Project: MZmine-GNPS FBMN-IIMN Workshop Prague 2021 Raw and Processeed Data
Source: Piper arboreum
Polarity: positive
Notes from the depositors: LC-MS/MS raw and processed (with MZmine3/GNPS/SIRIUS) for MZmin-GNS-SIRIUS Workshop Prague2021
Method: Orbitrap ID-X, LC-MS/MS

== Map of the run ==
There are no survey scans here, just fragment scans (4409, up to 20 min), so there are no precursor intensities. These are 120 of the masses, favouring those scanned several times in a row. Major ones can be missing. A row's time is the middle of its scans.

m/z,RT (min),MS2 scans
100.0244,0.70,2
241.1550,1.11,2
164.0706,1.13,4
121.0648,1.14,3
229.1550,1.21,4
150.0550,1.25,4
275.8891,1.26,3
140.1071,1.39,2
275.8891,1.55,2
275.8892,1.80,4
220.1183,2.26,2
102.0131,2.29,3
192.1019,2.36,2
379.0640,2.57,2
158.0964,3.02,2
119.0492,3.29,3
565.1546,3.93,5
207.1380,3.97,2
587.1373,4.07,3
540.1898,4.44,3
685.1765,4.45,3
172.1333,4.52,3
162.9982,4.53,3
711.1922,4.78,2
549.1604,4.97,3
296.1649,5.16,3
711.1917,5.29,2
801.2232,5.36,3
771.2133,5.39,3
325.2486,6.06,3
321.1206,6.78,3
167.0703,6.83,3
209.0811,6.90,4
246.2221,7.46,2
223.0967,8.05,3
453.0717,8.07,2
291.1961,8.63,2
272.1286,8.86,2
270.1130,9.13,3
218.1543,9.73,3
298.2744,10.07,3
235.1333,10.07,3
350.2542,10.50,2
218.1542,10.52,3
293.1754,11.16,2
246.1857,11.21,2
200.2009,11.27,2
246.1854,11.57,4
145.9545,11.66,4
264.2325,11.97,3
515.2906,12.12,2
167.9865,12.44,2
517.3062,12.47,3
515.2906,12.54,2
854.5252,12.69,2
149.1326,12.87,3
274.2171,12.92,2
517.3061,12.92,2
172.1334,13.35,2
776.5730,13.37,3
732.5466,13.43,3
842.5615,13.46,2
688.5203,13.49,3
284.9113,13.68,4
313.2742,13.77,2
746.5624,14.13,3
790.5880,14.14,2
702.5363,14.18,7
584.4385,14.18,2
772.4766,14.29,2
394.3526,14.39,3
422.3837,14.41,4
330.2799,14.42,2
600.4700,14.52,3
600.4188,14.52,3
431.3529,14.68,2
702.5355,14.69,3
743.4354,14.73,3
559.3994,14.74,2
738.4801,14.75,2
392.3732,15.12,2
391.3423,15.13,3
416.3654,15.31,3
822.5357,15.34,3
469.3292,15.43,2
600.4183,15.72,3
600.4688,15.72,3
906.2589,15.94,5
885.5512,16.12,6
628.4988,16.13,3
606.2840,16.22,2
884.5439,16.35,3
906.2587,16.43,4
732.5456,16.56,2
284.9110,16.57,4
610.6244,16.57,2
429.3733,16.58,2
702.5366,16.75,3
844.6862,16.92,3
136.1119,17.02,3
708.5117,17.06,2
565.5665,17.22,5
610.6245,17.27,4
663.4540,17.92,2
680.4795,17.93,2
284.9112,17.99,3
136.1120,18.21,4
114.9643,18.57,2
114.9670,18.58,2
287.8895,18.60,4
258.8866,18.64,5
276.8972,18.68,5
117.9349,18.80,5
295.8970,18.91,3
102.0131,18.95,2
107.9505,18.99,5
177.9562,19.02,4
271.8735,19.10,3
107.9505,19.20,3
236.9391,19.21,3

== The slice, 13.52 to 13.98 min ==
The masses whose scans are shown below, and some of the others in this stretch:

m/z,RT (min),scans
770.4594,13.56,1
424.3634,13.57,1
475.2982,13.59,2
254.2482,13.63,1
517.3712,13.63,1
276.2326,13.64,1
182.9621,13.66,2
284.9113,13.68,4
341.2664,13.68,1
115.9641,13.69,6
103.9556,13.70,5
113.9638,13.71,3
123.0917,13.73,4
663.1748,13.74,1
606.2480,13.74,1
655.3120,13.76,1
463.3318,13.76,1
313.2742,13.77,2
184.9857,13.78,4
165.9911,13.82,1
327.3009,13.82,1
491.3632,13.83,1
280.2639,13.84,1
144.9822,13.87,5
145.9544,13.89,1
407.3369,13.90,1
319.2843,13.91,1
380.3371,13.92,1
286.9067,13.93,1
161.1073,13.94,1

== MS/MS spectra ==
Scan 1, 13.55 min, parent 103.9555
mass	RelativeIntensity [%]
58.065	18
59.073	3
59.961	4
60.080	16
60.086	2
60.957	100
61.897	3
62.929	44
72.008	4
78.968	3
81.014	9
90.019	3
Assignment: Likely inorganic or metal-containing ion.

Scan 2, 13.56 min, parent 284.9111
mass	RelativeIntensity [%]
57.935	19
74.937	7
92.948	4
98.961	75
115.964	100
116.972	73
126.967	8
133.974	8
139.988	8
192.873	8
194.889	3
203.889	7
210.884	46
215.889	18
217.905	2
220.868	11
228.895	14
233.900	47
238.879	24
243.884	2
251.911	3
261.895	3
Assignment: Likely inorganic or metal-containing ion.

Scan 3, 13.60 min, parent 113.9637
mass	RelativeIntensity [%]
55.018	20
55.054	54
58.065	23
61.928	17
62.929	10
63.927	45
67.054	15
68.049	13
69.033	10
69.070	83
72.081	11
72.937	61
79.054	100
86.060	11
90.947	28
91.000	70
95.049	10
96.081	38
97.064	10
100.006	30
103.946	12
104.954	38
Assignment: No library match. No formula scored well.

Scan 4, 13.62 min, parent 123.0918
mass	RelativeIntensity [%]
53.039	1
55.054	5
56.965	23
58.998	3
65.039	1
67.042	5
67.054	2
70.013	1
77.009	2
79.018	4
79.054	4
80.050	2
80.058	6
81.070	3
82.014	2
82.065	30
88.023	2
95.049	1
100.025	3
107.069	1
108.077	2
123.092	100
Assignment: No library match. No formula scored well. Fragments with one fitting formula: 82.065 C5H8N+, 81.070 C6H9+, 80.050 C5H6N+, 79.054 C6H7+, 67.054 C5H7+, 55.054 C4H7+.

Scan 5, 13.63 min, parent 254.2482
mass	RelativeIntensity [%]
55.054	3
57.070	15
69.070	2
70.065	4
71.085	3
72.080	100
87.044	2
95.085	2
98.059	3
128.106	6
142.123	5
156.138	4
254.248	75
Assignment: Ion formula C16H32NO+; adduct and structure open. Class: Pyrrolidines.
Annotated peaks:
- 254.248 C16H32NO+ (precursor)
- 142.123 C8H16NO+
- 128.106 C7H14NO+
- 72.080 C4H10N+
- 57.070 C4H9+

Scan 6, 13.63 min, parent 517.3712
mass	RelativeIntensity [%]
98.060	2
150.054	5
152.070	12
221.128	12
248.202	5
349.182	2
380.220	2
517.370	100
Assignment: Ion formula probably C26H54NaO8+. This ion alone may not settle the call.

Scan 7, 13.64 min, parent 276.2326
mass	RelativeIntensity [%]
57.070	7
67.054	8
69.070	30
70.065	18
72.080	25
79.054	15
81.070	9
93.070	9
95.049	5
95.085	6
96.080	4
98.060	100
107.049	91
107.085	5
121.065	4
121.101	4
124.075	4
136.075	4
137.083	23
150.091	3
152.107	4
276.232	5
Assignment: Tentatively the lipid FA 14:3 amide of pyrrolidine (C18H29NO, [M+H]+).
Annotated peaks:
- 276.232 C18H30NO+ (precursor)
- 137.083 C8H11NO+•
- 124.075 C7H10NO+
- 121.065 C8H9O+
- 107.085 C8H11+
- 107.049 C7H7O+
- 98.060 C5H8NO+
- 95.085 C7H11+
- 95.049 C6H7O+
- 93.070 C7H9+
- 81.070 C6H9+
- 79.054 C6H7+
- 72.080 C4H10N+
- 70.065 C4H8N+
- 69.070 C5H9+
- 67.054 C5H7+
- 57.070 C4H9+

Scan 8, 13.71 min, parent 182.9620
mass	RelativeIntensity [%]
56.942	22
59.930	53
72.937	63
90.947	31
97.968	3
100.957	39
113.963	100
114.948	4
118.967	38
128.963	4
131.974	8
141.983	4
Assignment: Likely inorganic or metal-containing ion.

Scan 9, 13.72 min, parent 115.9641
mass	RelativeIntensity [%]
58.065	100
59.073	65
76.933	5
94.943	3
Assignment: Likely nickel adduct ion: NiC2H4NO+. A better scan would help confirm this.

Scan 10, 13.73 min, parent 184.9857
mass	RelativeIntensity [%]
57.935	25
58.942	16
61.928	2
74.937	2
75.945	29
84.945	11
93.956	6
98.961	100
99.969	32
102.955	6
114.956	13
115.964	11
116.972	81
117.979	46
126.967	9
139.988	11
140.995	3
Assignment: Likely inorganic or metal-containing ion.

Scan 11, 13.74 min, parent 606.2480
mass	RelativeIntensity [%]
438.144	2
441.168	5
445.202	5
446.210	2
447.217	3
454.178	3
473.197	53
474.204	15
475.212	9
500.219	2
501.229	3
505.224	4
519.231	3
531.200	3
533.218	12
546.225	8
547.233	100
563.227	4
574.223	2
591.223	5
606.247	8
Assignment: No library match. Ranked ion formulas (unconfirmed): C37H36NO7+ 0.22. Precursor loses C5H8O4 to 474.204.

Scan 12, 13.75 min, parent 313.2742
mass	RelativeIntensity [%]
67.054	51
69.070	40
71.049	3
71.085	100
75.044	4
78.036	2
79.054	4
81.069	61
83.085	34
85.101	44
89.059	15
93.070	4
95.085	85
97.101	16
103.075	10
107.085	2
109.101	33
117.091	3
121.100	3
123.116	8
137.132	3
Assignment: Ion formula C19H37O3+; adduct and structure open. Class: Glycerolipids.
Annotated peaks:
- 123.116 C9H15+
- 109.101 C8H13+
- 103.075 C5H11O2+
- 97.101 C7H13+
- 95.085 C7H11+
- 85.101 C6H13+
- 83.085 C6H11+
- 81.069 C6H9+
- 71.085 C5H11+
- 69.070 C5H9+
- 67.054 C5H7+

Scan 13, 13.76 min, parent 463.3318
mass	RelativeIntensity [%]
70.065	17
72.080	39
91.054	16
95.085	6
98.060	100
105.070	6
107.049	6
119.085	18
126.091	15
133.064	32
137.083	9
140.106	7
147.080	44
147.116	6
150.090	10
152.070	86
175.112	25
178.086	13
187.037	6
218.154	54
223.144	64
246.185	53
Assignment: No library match. Ranked ion formulas (unconfirmed): C30H43N2O2+ 0.57. Under C30H43N2O2+: fragment formulas: 246.185 C16H24NO+, 223.144 C12H19N2O2+, 218.154 C14H20NO+, 178.086 C10H12NO2+, 175.112 C12H15O+, 152.070 C8H10NO2+, 150.090 C9H12NO+, 147.116 C11H15+, 147.080 C10H11O+, 140.106 C8H14NO+, 133.064 C9H9O+, 126.091 C7H12NO+, 119.085 C9H11+, 107.049 C7H7O+, 105.070 C8H9+, 98.060 C5H8NO+, 95.085 C7H11+, 91.054 C7H7+, 72.080 C4H10N+, 70.065 C4H8N+.

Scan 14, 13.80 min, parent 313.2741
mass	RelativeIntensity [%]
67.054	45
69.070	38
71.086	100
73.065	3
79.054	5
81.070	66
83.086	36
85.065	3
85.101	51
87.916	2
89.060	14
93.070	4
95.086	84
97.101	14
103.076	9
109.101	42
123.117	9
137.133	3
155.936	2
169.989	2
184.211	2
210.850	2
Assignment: Ion formula C19H37O3+; adduct and structure open.
Annotated peaks:
- 109.101 C8H13+
- 103.076 C5H11O2+
- 97.101 C7H13+
- 95.086 C7H11+
- 93.070 C7H9+
- 85.101 C6H13+
- 83.086 C6H11+
- 81.070 C6H9+
- 79.054 C6H7+
- 71.086 C5H11+
- 69.070 C5H9+
- 67.054 C5H7+

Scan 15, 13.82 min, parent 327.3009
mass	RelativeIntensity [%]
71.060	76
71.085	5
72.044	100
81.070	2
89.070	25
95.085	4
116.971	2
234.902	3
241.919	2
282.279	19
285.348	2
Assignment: Likely formula C19H38N2O2 ([M+H]+, ion C19H39N2O2+).
Annotated peaks:
- 282.279 C18H36NO+ loss of CH3NO
- 89.070 C3H9N2O+
- 72.044 C3H6NO+
- 71.085 C5H11+
- 71.060 C3H7N2+
Chance of each structure for C19H38N2O2 [M+H]+:
- CCCCCCCCCCCCCCCC(=O)NCCNC=O (in silico): 0.07
- N-(3-amino-3-oxopropyl)hexadecanamide, CCCCCCCCCCCCCCCC(=O)NCCC(N)=O: 0.04
- other: 0.89

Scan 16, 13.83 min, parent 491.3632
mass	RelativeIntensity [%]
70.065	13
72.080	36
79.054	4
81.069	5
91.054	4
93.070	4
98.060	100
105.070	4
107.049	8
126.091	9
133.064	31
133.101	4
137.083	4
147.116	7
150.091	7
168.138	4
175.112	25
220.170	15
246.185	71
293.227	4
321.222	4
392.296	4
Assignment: Ion formula probably C32H47N2O2+.
Annotated peaks:
- 246.185 C16H24NO+
- 220.170 C14H22NO+
- 175.112 C12H15O+
- 168.138 C10H18NO+
- 150.091 C9H12NO+
- 147.116 C11H15+
- 133.101 C10H13+
- 133.064 C9H9O+
- 126.091 C7H12NO+
- 107.049 C7H7O+
- 105.070 C8H9+
- 98.060 C5H8NO+
- 91.054 C7H7+
- 81.069 C6H9+
- 72.080 C4H10N+
- 70.065 C4H8N+

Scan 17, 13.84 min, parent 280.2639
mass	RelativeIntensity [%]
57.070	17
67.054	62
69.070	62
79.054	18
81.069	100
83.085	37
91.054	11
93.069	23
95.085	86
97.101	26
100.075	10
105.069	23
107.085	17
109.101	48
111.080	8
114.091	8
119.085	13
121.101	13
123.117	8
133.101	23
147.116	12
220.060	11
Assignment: Ion formula C18H34NO+; adduct and structure open. Class: Fatty Acyls.
Annotated peaks:
- 147.116 C11H15+
- 133.101 C10H13+
- 123.117 C9H15+
- 121.101 C9H13+
- 119.085 C9H11+
- 114.091 C6H12NO+
- 111.080 C7H11O+
- 109.101 C8H13+
- 107.085 C8H11+
- 105.069 C8H9+
- 100.075 C5H10NO+
- 97.101 C7H13+
- 95.085 C7H11+
- 93.069 C7H9+
- 91.054 C7H7+
- 83.085 C6H11+
- 81.069 C6H9+
- 79.054 C6H7+
- 69.070 C5H9+
- 67.054 C5H7+
- 57.070 C4H9+

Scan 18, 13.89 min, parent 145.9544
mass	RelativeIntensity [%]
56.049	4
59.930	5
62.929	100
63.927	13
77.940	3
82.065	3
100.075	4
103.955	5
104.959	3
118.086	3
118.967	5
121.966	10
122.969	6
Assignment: Likely inorganic or metal-containing ion. A better scan would help confirm this.

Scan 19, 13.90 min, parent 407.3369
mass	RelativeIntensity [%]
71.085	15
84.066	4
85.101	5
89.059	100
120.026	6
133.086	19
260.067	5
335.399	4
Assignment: Likely Laureth-5, CCCCCCCCCCCCOCCOCCOCCOCCOCCO or a close isomer (C22H46O6, [M+H]+). Class: Organooxygen compounds.
Annotated peaks:
- 85.101 C6H13+
- 71.085 C5H11+

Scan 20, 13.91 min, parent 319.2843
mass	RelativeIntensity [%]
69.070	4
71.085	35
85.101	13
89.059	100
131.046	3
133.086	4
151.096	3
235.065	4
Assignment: Tentative: Triethylene Glycol Monododecyl Ether (C18H38O4, [M+H]+), CCCCCCCCCCCCOCCOCCOCCO, or a close isomer. Chain isomers are possible.
Annotated peaks:
- 151.096 C6H15O4+
- 85.101 C6H13+
- 71.085 C5H11+

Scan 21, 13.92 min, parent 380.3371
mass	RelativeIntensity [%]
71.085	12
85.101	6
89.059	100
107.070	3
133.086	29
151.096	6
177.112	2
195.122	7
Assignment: Likely 3,6,9,12-Tetraoxatetracosan-1-ol, CCCCCCCCCCCCOCCOCCOCCOCCO or a close isomer (C20H42O5, [M+NH4]+). Class: Organooxygen compounds.
Annotated peaks:
- 195.122 C8H19O5+
- 151.096 C6H15O4+
- 85.101 C6H13+
- 71.085 C5H11+

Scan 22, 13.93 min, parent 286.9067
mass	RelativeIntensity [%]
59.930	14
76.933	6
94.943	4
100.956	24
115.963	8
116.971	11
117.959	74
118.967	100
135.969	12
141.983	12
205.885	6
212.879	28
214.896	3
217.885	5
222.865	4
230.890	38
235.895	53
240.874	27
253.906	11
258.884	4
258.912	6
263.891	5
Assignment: Likely inorganic or metal-containing ion.

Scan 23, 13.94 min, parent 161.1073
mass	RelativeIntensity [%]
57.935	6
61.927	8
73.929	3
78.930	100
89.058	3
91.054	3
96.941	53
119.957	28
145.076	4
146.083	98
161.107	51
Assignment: Likely formula C10H12N2 ([M+H]+, ion C10H13N2+). Some main peaks are unassigned, so the spectrum may be mixed.

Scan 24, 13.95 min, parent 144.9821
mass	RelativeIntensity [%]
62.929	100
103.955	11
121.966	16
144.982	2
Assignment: Likely inorganic or metal-containing ion.

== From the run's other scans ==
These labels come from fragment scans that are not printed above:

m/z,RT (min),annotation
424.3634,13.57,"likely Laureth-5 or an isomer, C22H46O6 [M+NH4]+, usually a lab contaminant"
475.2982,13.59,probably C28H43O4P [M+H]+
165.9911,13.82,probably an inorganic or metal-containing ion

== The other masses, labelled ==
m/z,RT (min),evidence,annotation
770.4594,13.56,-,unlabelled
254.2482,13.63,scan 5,C16H32NO+
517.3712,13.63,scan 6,tentatively C26H54NaO8+
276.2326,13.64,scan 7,"tentatively FA 14:3 amide of pyrrolidine, C18H29NO [M+H]+"
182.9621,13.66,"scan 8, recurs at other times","probably an inorganic or metal-containing ion (perhaps background, or a peak's tail)"
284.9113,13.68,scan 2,probably an inorganic or metal-containing ion
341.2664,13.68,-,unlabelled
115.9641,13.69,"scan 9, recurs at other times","probably a nickel adduct ion (perhaps background, or a peak's tail)"
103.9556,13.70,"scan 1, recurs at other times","probably an inorganic or metal-containing ion (perhaps background, or a peak's tail)"
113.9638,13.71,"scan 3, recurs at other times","unlabelled (perhaps background, or a peak's tail)"
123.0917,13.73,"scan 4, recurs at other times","unlabelled (perhaps background, or a peak's tail)"
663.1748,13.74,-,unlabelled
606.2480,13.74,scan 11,unlabelled
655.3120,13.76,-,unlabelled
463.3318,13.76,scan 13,unlabelled
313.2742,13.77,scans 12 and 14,C19H37O3+
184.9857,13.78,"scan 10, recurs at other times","probably an inorganic or metal-containing ion (perhaps background, or a peak's tail)"
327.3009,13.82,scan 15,probably C19H38N2O2 [M+H]+
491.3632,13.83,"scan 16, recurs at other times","tentatively C32H47N2O2+ (perhaps background, or a peak's tail)"
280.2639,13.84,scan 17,C18H34NO+
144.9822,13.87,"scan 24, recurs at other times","probably an inorganic or metal-containing ion (perhaps background, or a peak's tail)"
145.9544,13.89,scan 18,probably an inorganic or metal-containing ion
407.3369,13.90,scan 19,"likely Laureth-5 or an isomer, C22H46O6 [M+H]+, usually a lab contaminant"
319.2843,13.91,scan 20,"tentatively Triethylene Glycol Monododecyl Ether or an isomer, C18H38O4 [M+H]+, usually a lab contaminant"
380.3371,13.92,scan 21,"likely 3,6,9,12-Tetraoxatetracosan-1-ol or an isomer, C20H42O5 [M+NH4]+, usually a lab contaminant"
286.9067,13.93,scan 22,probably an inorganic or metal-containing ion
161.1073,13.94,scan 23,probably C10H12N2 [M+H]+ (the spectrum may be mixed)